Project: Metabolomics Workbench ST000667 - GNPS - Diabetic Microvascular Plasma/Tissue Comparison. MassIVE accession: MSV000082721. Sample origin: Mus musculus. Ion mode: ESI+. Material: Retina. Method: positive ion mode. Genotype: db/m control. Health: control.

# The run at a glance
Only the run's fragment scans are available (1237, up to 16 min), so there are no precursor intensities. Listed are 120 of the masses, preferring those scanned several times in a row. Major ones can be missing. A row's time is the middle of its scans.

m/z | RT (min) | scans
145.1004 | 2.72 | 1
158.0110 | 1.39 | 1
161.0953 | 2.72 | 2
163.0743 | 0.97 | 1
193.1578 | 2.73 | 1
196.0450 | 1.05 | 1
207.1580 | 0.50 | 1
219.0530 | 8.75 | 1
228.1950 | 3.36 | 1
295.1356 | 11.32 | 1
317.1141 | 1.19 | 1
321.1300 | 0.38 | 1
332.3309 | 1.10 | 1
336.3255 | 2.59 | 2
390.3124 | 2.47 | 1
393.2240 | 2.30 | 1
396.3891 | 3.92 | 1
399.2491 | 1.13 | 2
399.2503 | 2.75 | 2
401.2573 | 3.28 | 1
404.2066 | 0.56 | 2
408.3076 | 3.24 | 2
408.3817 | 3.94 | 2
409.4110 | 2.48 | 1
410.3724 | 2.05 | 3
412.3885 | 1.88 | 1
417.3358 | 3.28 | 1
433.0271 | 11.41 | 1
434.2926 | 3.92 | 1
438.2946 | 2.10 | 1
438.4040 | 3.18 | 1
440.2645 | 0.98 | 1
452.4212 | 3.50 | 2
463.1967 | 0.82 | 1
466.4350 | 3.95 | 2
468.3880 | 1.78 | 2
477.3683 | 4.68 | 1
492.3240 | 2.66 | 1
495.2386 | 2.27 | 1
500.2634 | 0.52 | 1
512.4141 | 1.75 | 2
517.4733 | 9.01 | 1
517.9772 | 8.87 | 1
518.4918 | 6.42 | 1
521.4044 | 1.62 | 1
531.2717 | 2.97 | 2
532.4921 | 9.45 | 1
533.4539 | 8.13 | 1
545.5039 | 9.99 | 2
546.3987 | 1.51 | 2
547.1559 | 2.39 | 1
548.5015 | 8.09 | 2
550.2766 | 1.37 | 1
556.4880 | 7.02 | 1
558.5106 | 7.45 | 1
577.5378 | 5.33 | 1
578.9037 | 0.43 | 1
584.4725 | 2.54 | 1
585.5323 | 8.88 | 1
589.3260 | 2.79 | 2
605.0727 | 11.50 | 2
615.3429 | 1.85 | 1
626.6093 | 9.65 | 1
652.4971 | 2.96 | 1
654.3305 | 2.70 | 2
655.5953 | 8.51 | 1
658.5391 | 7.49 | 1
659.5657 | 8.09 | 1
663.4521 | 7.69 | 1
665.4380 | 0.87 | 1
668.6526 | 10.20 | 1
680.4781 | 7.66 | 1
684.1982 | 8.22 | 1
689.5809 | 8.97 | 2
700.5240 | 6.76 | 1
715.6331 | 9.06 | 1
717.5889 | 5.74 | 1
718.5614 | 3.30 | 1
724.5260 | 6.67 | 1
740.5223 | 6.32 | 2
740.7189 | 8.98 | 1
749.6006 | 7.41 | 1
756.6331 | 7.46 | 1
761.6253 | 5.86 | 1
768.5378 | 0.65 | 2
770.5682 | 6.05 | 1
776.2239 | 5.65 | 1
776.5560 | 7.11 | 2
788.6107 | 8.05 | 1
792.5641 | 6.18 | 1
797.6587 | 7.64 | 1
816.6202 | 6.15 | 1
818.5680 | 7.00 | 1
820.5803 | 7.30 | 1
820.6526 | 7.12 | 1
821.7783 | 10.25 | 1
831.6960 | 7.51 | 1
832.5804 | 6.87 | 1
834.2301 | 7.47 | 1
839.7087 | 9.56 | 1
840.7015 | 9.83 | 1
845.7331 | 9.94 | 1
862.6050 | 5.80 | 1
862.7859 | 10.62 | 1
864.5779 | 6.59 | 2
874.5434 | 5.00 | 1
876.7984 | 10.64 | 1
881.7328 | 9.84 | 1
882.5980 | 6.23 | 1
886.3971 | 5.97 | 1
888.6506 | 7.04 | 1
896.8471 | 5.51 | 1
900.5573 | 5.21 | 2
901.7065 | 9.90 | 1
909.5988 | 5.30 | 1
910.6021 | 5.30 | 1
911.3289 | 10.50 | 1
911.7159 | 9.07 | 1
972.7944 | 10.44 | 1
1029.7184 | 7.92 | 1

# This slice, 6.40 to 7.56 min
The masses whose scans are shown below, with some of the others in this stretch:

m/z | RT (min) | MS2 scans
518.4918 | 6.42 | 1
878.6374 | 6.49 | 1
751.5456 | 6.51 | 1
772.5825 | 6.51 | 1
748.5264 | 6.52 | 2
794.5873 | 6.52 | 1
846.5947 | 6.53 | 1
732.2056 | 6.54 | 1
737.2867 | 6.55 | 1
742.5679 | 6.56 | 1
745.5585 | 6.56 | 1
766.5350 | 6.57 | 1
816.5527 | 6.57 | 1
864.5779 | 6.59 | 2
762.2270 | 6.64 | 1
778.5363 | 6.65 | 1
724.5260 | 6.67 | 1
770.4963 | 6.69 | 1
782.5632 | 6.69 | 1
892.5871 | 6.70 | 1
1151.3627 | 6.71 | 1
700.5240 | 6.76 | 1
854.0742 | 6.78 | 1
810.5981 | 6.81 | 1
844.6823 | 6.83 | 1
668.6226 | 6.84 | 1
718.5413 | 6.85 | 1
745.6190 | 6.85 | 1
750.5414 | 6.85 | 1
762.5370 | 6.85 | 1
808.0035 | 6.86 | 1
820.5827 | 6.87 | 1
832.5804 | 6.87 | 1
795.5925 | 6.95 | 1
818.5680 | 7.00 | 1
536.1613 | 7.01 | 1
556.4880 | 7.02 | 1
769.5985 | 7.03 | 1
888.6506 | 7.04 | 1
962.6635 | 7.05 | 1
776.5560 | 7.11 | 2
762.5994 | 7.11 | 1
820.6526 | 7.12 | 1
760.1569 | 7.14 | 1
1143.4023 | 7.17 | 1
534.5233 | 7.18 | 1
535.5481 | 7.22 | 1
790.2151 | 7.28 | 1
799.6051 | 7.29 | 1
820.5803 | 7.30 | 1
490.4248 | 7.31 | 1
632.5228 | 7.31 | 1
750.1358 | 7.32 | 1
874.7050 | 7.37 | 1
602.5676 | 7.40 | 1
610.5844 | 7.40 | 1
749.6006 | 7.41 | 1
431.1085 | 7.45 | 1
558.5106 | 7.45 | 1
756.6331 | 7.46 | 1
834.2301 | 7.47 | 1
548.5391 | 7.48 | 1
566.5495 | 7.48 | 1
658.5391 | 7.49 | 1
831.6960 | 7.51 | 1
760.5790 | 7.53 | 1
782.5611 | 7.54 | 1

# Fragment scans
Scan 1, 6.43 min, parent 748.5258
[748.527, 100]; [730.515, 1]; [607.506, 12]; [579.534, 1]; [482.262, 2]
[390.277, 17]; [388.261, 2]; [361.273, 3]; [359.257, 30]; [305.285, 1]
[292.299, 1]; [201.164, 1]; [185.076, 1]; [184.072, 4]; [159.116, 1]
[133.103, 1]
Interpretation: Composition C43H75NO7P+; not identified further. Estimated probability 1.00. Class: Glycerophospholipids.
Peak formulas, by exact mass:
- m/z 748.527 C43H75NO7P+ precursor
- m/z 361.273 C23H37O3+
- m/z 359.257 C23H35O3+
- m/z 292.299 C20H38N+
- m/z 184.072 C5H15NO4P+

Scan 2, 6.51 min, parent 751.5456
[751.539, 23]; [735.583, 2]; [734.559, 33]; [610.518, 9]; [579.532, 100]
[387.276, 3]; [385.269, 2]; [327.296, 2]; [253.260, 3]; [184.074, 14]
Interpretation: Composition C40H80O10P+; not identified further. Estimated probability 0.95. Class: Glycerophospholipids.
Peak formulas, by exact mass:
- m/z 751.539 C40H80O10P+ precursor
- m/z 579.532 C37H71O4+

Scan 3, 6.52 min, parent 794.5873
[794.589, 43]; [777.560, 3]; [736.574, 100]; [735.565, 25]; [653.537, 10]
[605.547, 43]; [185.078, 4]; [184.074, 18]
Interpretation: [M+NH4]+ of PG 36:1, C42H81O10P (rule-based lipid annotation).
Peak formulas, by exact mass:
- m/z 794.589 C42H85NO10P+ precursor
- m/z 653.537 C39H73O7+
- m/z 605.547 C39H73O4+

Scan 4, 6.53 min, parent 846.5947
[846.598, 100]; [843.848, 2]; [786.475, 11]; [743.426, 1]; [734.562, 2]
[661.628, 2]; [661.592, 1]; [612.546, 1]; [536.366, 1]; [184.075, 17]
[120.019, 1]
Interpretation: Precursor ion composition C49H85NO8P+; no structure assigned.
Peak formulas, by exact mass:
- m/z 846.598 C49H85NO8P+ precursor
- m/z 734.562 C47H77NO3P+
- m/z 661.628 C47H81O+
- m/z 184.075 C12H10NO+

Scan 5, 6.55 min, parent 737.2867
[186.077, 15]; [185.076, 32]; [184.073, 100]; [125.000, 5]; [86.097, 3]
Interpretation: Formula candidates: C36H46N2NaO13+ 0.09. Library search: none.

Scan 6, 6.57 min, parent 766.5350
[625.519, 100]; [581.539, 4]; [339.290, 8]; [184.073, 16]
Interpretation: Composition C43H77NO8P+; not identified further. Estimated probability 1.00. Class: Glycerophospholipids.
Peak formulas, by exact mass:
- m/z 625.519 C41H69O4+
- m/z 339.290 C21H39O3+
- m/z 184.073 C5H15NO4P+

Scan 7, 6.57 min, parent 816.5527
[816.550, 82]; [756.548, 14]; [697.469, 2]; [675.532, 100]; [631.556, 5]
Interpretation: Fragments are those of a phosphatidylethanolamine. Mass fits PE 42:8, C47H78NO8P, as [M+H]+. Sum composition; the individual chains are not resolved.

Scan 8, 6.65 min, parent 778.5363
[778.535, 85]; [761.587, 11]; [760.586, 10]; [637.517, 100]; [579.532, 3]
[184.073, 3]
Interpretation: [M+H]+ of PE 39:6, C44H76NO8P (rule-based lipid annotation).
Peak formulas, by exact mass:
- m/z 778.535 C44H77NO8P+ precursor
- m/z 637.517 C42H69O4+

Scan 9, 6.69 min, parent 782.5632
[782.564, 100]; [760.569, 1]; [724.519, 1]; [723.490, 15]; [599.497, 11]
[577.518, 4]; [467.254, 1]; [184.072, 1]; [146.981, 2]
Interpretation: Composition C42H82NNaO8P+; not identified further. Estimated probability 0.97. Class: Glycerophospholipids.
Peak formulas, by exact mass:
- m/z 782.564 C42H82NNaO8P+ precursor
- m/z 723.490 C39H73NaO8P+ (C3H9N lost)
- m/z 146.981 C2H5NaO4P+

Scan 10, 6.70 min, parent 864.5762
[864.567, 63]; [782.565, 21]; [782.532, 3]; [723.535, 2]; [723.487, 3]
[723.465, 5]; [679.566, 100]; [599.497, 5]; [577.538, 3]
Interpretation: Fragments are those of a phosphatidylserine. Mass fits PS 42:6, C48H82NO10P, as [M+H]+.
Peak formulas, by exact mass:
- m/z 864.567 C48H83NO10P+ precursor
- m/z 782.565 C44H81NO8P+ (C4H2O2 lost)

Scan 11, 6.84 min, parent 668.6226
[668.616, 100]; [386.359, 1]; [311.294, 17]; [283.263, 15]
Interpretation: Best ion formula, uncertain: C41H82NO5+.
Peak formulas, by exact mass:
- m/z 668.616 C41H82NO5+ precursor
- m/z 311.294 C20H39O2+
- m/z 283.263 C18H35O2+

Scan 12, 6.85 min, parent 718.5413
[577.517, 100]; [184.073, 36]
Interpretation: Composition C39H77NO8P+; not identified further. Estimated probability 0.99. Class: Glycerophospholipids.
Peak formulas, by exact mass:
- m/z 577.517 C37H69O4+
- m/z 184.073 C5H15NO4P+

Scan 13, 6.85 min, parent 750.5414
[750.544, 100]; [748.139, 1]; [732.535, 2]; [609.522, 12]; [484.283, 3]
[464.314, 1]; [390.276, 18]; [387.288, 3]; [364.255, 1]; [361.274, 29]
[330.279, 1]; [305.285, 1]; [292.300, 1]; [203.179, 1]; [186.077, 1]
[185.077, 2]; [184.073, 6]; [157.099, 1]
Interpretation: Composition C43H77NO7P+; not identified further. Estimated probability 0.99. Class: Glycerophospholipids.
Peak formulas, by exact mass:
- m/z 750.544 C43H77NO7P+ precursor
- m/z 732.535 C43H75NO6P+ (H2O lost)
- m/z 609.522 C41H69O3+
- m/z 484.283 C25H43NO6P+
- m/z 390.276 C20H41NO4P+
- m/z 387.288 C25H39O3+
- m/z 361.274 C23H37O3+
- m/z 292.300 C20H38N+
- m/z 203.179 C15H23+
- m/z 184.073 C5H15NO4P+

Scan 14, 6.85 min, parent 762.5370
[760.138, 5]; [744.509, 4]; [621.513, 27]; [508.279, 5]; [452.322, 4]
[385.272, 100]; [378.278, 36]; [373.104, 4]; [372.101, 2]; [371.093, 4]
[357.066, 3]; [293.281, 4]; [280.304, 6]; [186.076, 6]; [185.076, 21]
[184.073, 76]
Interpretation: Composition C44H77NO7P+; not identified further. Estimated probability 1.00. Class: Glycerophospholipids.
Peak formulas, by exact mass:
- m/z 508.279 C27H43NO6P+
- m/z 184.073 C5H15NO4P+

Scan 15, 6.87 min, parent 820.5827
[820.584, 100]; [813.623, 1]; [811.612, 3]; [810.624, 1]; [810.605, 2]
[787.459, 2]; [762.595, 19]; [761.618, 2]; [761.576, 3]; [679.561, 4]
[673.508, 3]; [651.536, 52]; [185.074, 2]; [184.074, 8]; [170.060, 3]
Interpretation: Composition C47H83NO8P+; not identified further. Estimated probability 0.98. Class: Glycerophospholipids.
Peak formulas, by exact mass:
- m/z 820.584 C47H83NO8P+ precursor
- m/z 184.074 C5H15NO4P+
- m/z 170.060 C11H8NO+

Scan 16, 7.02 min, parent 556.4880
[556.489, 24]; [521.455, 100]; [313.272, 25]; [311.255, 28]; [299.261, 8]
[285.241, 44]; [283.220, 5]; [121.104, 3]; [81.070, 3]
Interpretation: Ion C33H66NO5+, likely [M+NH4]+ of C33H62O5; structure open. Estimated probability 0.97. Class: Glycerolipids.
Peak formulas, by exact mass:
- m/z 556.489 C33H66NO5+ precursor
- m/z 521.455 C33H61O4+ (H2O + NH3 lost)
- m/z 313.272 C19H37O3+
- m/z 285.241 C17H33O3+

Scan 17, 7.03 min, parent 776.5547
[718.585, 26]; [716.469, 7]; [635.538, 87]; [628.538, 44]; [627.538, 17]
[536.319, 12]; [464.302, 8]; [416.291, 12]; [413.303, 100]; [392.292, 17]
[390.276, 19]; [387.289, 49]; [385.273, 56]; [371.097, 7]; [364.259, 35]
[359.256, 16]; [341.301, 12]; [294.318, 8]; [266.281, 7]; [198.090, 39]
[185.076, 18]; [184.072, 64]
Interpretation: Best ion formula, uncertain: C45H79NO7P+. Estimated probability 0.89. Class: Glycerophospholipids.
Peak formulas, by exact mass:
- m/z 635.538 C43H71O3+
- m/z 628.538 C41H72O4+•
- m/z 627.538 C44H69NO+•
- m/z 416.291 C22H43NO4P+
- m/z 390.276 C20H41NO4P+
- m/z 387.289 C25H39O3+
- m/z 364.259 C18H39NO4P+
- m/z 359.256 C23H35O3+
- m/z 184.072 C5H15NO4P+

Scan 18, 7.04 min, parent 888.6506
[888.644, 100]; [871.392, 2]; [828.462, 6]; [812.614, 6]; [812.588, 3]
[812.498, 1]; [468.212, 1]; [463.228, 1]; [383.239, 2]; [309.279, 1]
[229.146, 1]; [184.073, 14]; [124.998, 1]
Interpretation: PC 44:7, C52H90NO8P, [M+H]+; phosphatidylcholine by its class-specific fragments.
Peak formulas, by exact mass:
- m/z 888.644 C52H91NO8P+ precursor
- m/z 812.614 C46H87NO8P+ (C6H4 lost)
- m/z 468.212 C23H35NO7P+
- m/z 309.279 C20H37O2+
- m/z 229.146 C15H19NO+•
- m/z 184.073 C5H15NO4P+

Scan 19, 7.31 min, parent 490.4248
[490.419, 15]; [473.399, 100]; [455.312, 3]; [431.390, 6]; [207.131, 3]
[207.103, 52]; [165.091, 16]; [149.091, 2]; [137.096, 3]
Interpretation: Composition C31H56NO3+; not identified further. Estimated probability 1.00. Class: Prenol lipids.
Peak formulas, by exact mass:
- m/z 473.399 C31H53O3+ (NH3 lost)
- m/z 431.390 C29H51O2+ (C2H5NO lost)
- m/z 165.091 C10H13O2+

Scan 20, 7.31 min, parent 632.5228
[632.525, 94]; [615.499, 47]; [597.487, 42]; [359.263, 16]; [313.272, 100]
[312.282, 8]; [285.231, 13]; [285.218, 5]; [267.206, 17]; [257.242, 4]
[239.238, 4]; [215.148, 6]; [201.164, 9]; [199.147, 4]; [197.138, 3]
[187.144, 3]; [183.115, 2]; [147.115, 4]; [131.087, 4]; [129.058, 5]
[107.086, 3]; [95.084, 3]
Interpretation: Best ion formula, uncertain: C39H70NO5+.
Peak formulas, by exact mass:
- m/z 632.525 C39H70NO5+ precursor
- m/z 615.499 C39H67O5+ (NH3 lost)
- m/z 597.487 C39H65O4+ (H2O + NH3 lost)
- m/z 313.272 C19H37O3+
- m/z 201.164 C15H21+

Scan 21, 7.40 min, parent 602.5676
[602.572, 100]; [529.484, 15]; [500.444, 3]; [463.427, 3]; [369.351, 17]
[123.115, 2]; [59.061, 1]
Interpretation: Formula candidates: C36H76NO5+ 0.12. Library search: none.

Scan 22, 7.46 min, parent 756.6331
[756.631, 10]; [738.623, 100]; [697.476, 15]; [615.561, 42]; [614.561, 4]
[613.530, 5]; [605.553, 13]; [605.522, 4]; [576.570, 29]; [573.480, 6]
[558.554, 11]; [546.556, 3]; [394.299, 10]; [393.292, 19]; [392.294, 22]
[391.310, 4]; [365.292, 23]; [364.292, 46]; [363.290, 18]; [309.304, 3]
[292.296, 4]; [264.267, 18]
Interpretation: Ion C44H86NO8+, likely [M+H]+ of C44H85NO8; structure open. Estimated probability 0.95. Class: Sphingolipids.
Peak formulas, by exact mass:
- m/z 756.631 C44H86NO8+ precursor
- m/z 738.623 C44H84NO7+ (H2O lost)
- m/z 576.570 C38H74NO2+
- m/z 392.294 C27H38NO+
- m/z 365.292 C22H39NO3+•
- m/z 363.290 C23H39O3+
- m/z 264.267 C18H34N+

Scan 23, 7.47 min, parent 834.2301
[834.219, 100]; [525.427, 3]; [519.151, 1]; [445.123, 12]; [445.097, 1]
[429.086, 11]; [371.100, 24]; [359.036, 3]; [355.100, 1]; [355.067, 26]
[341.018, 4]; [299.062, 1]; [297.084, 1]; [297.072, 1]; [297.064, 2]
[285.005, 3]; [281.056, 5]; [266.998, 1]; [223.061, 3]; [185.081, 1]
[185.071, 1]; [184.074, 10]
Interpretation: Reads as siloxane background ion. Estimated probability 0.95.

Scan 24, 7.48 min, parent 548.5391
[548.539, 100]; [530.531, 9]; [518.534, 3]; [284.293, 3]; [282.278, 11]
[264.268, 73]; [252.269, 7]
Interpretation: Composition C36H70NO2+; not identified further. Estimated probability 1.00. Class: Sphingolipids.
Peak formulas, by exact mass:
- m/z 548.539 C36H70NO2+ precursor
- m/z 530.531 C36H68NO+ (H2O lost)
- m/z 282.278 C18H36NO+
- m/z 264.268 C18H34N+
- m/z 252.269 C17H34N+

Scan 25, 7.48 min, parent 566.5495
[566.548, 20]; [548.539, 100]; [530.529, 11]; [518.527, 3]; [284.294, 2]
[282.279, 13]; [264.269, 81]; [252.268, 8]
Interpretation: Lipid: Cer 18:1;O2/18:0 (C36H71NO3, [M+H]+).
Peak formulas, by exact mass:
- m/z 566.548 C36H72NO3+ precursor
- m/z 548.539 C36H70NO2+ (H2O lost)
- m/z 530.529 C36H68NO+ (2 H2O lost)
- m/z 282.279 C18H36NO+
- m/z 264.269 C18H34N+
- m/z 252.268 C17H34N+

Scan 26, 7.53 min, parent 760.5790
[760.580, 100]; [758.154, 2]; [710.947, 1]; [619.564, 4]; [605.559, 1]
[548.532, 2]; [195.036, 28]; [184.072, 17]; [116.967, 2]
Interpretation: Best ion formula, uncertain: C42H83NO8P+. Estimated probability 0.54.
Peak formulas, by exact mass:
- m/z 760.580 C42H83NO8P+ precursor
- m/z 619.564 C40H75O4+
- m/z 184.072 C5H15NO4P+

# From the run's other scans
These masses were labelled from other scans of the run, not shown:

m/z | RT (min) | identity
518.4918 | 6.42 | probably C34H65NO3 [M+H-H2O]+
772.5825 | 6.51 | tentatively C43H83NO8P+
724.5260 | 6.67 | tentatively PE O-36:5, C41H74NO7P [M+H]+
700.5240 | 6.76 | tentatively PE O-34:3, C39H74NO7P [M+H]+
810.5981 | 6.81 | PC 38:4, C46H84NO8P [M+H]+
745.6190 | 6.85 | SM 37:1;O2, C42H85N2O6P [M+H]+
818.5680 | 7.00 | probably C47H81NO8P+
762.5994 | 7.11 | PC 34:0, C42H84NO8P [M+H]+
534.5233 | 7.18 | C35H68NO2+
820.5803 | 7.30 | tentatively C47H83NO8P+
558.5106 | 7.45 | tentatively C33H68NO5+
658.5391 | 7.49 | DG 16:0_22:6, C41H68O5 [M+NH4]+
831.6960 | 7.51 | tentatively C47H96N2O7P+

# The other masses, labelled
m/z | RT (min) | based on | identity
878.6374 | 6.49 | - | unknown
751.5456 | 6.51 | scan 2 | C40H80O10P+
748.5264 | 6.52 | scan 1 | C43H75NO7P+
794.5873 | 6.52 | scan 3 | PG 36:1 or its isomer BMP, C42H81O10P [M+NH4]+
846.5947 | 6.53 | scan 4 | C49H85NO8P+
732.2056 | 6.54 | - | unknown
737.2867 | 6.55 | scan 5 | unknown
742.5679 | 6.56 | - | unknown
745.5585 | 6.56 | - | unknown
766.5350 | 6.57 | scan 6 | C43H77NO8P+
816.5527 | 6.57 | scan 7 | PE 42:8, C47H78NO8P [M+H]+
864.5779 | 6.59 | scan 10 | PS 42:6, C48H82NO10P [M+H]+
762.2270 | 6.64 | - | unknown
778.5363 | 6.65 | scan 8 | PE 39:6, C44H76NO8P [M+H]+
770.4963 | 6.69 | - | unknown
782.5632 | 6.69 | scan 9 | C42H82NNaO8P+
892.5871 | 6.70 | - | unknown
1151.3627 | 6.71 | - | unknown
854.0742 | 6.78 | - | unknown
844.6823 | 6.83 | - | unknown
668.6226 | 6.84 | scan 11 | tentatively C41H82NO5+
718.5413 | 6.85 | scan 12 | C39H77NO8P+
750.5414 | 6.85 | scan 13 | C43H77NO7P+
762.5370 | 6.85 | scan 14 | C44H77NO7P+
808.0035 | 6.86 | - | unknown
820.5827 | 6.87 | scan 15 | C47H83NO8P+
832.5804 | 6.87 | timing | probably [M+Na]+ of the molecule that gives 810.5981 (PC 38:4)
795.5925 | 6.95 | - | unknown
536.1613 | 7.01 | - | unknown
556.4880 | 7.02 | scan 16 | probably C33H62O5 [M+NH4]+
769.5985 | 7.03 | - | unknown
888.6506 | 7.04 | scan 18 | PC 44:7, C52H90NO8P [M+H]+
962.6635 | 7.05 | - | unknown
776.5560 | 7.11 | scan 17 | tentatively C45H79NO7P+
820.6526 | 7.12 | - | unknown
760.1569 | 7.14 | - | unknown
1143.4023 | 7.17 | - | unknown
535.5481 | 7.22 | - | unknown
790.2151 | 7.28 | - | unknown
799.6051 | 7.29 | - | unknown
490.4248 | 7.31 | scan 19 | C31H56NO3+
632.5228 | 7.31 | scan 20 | tentatively C39H70NO5+
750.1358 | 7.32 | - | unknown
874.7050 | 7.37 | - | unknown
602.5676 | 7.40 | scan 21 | unknown
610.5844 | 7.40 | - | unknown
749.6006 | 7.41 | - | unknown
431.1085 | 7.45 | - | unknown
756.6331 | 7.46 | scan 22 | probably C44H85NO8 [M+H]+
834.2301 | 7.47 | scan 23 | probably a siloxane background ion
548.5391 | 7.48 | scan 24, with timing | probably [M+H-H2O]+ of the molecule that gives 566.5495 (Cer 18:1;O2/18:0)
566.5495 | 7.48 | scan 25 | Cer 18:1;O2/18:0, C36H71NO3 [M+H]+
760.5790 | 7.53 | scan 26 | tentatively C42H83NO8P+
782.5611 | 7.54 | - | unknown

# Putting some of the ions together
- At 6.81 min, 2 masses probably come from one molecule, PC 38:4 (C46H84NO8P): 810.5981 [M+H]+ and 832.5804 [M+Na]+.
- At 7.48 min, 2 masses probably come from one molecule, Cer 18:1;O2/18:0 (C36H71NO3): 566.5495 [M+H]+ and 548.5391 [M+H-H2O]+.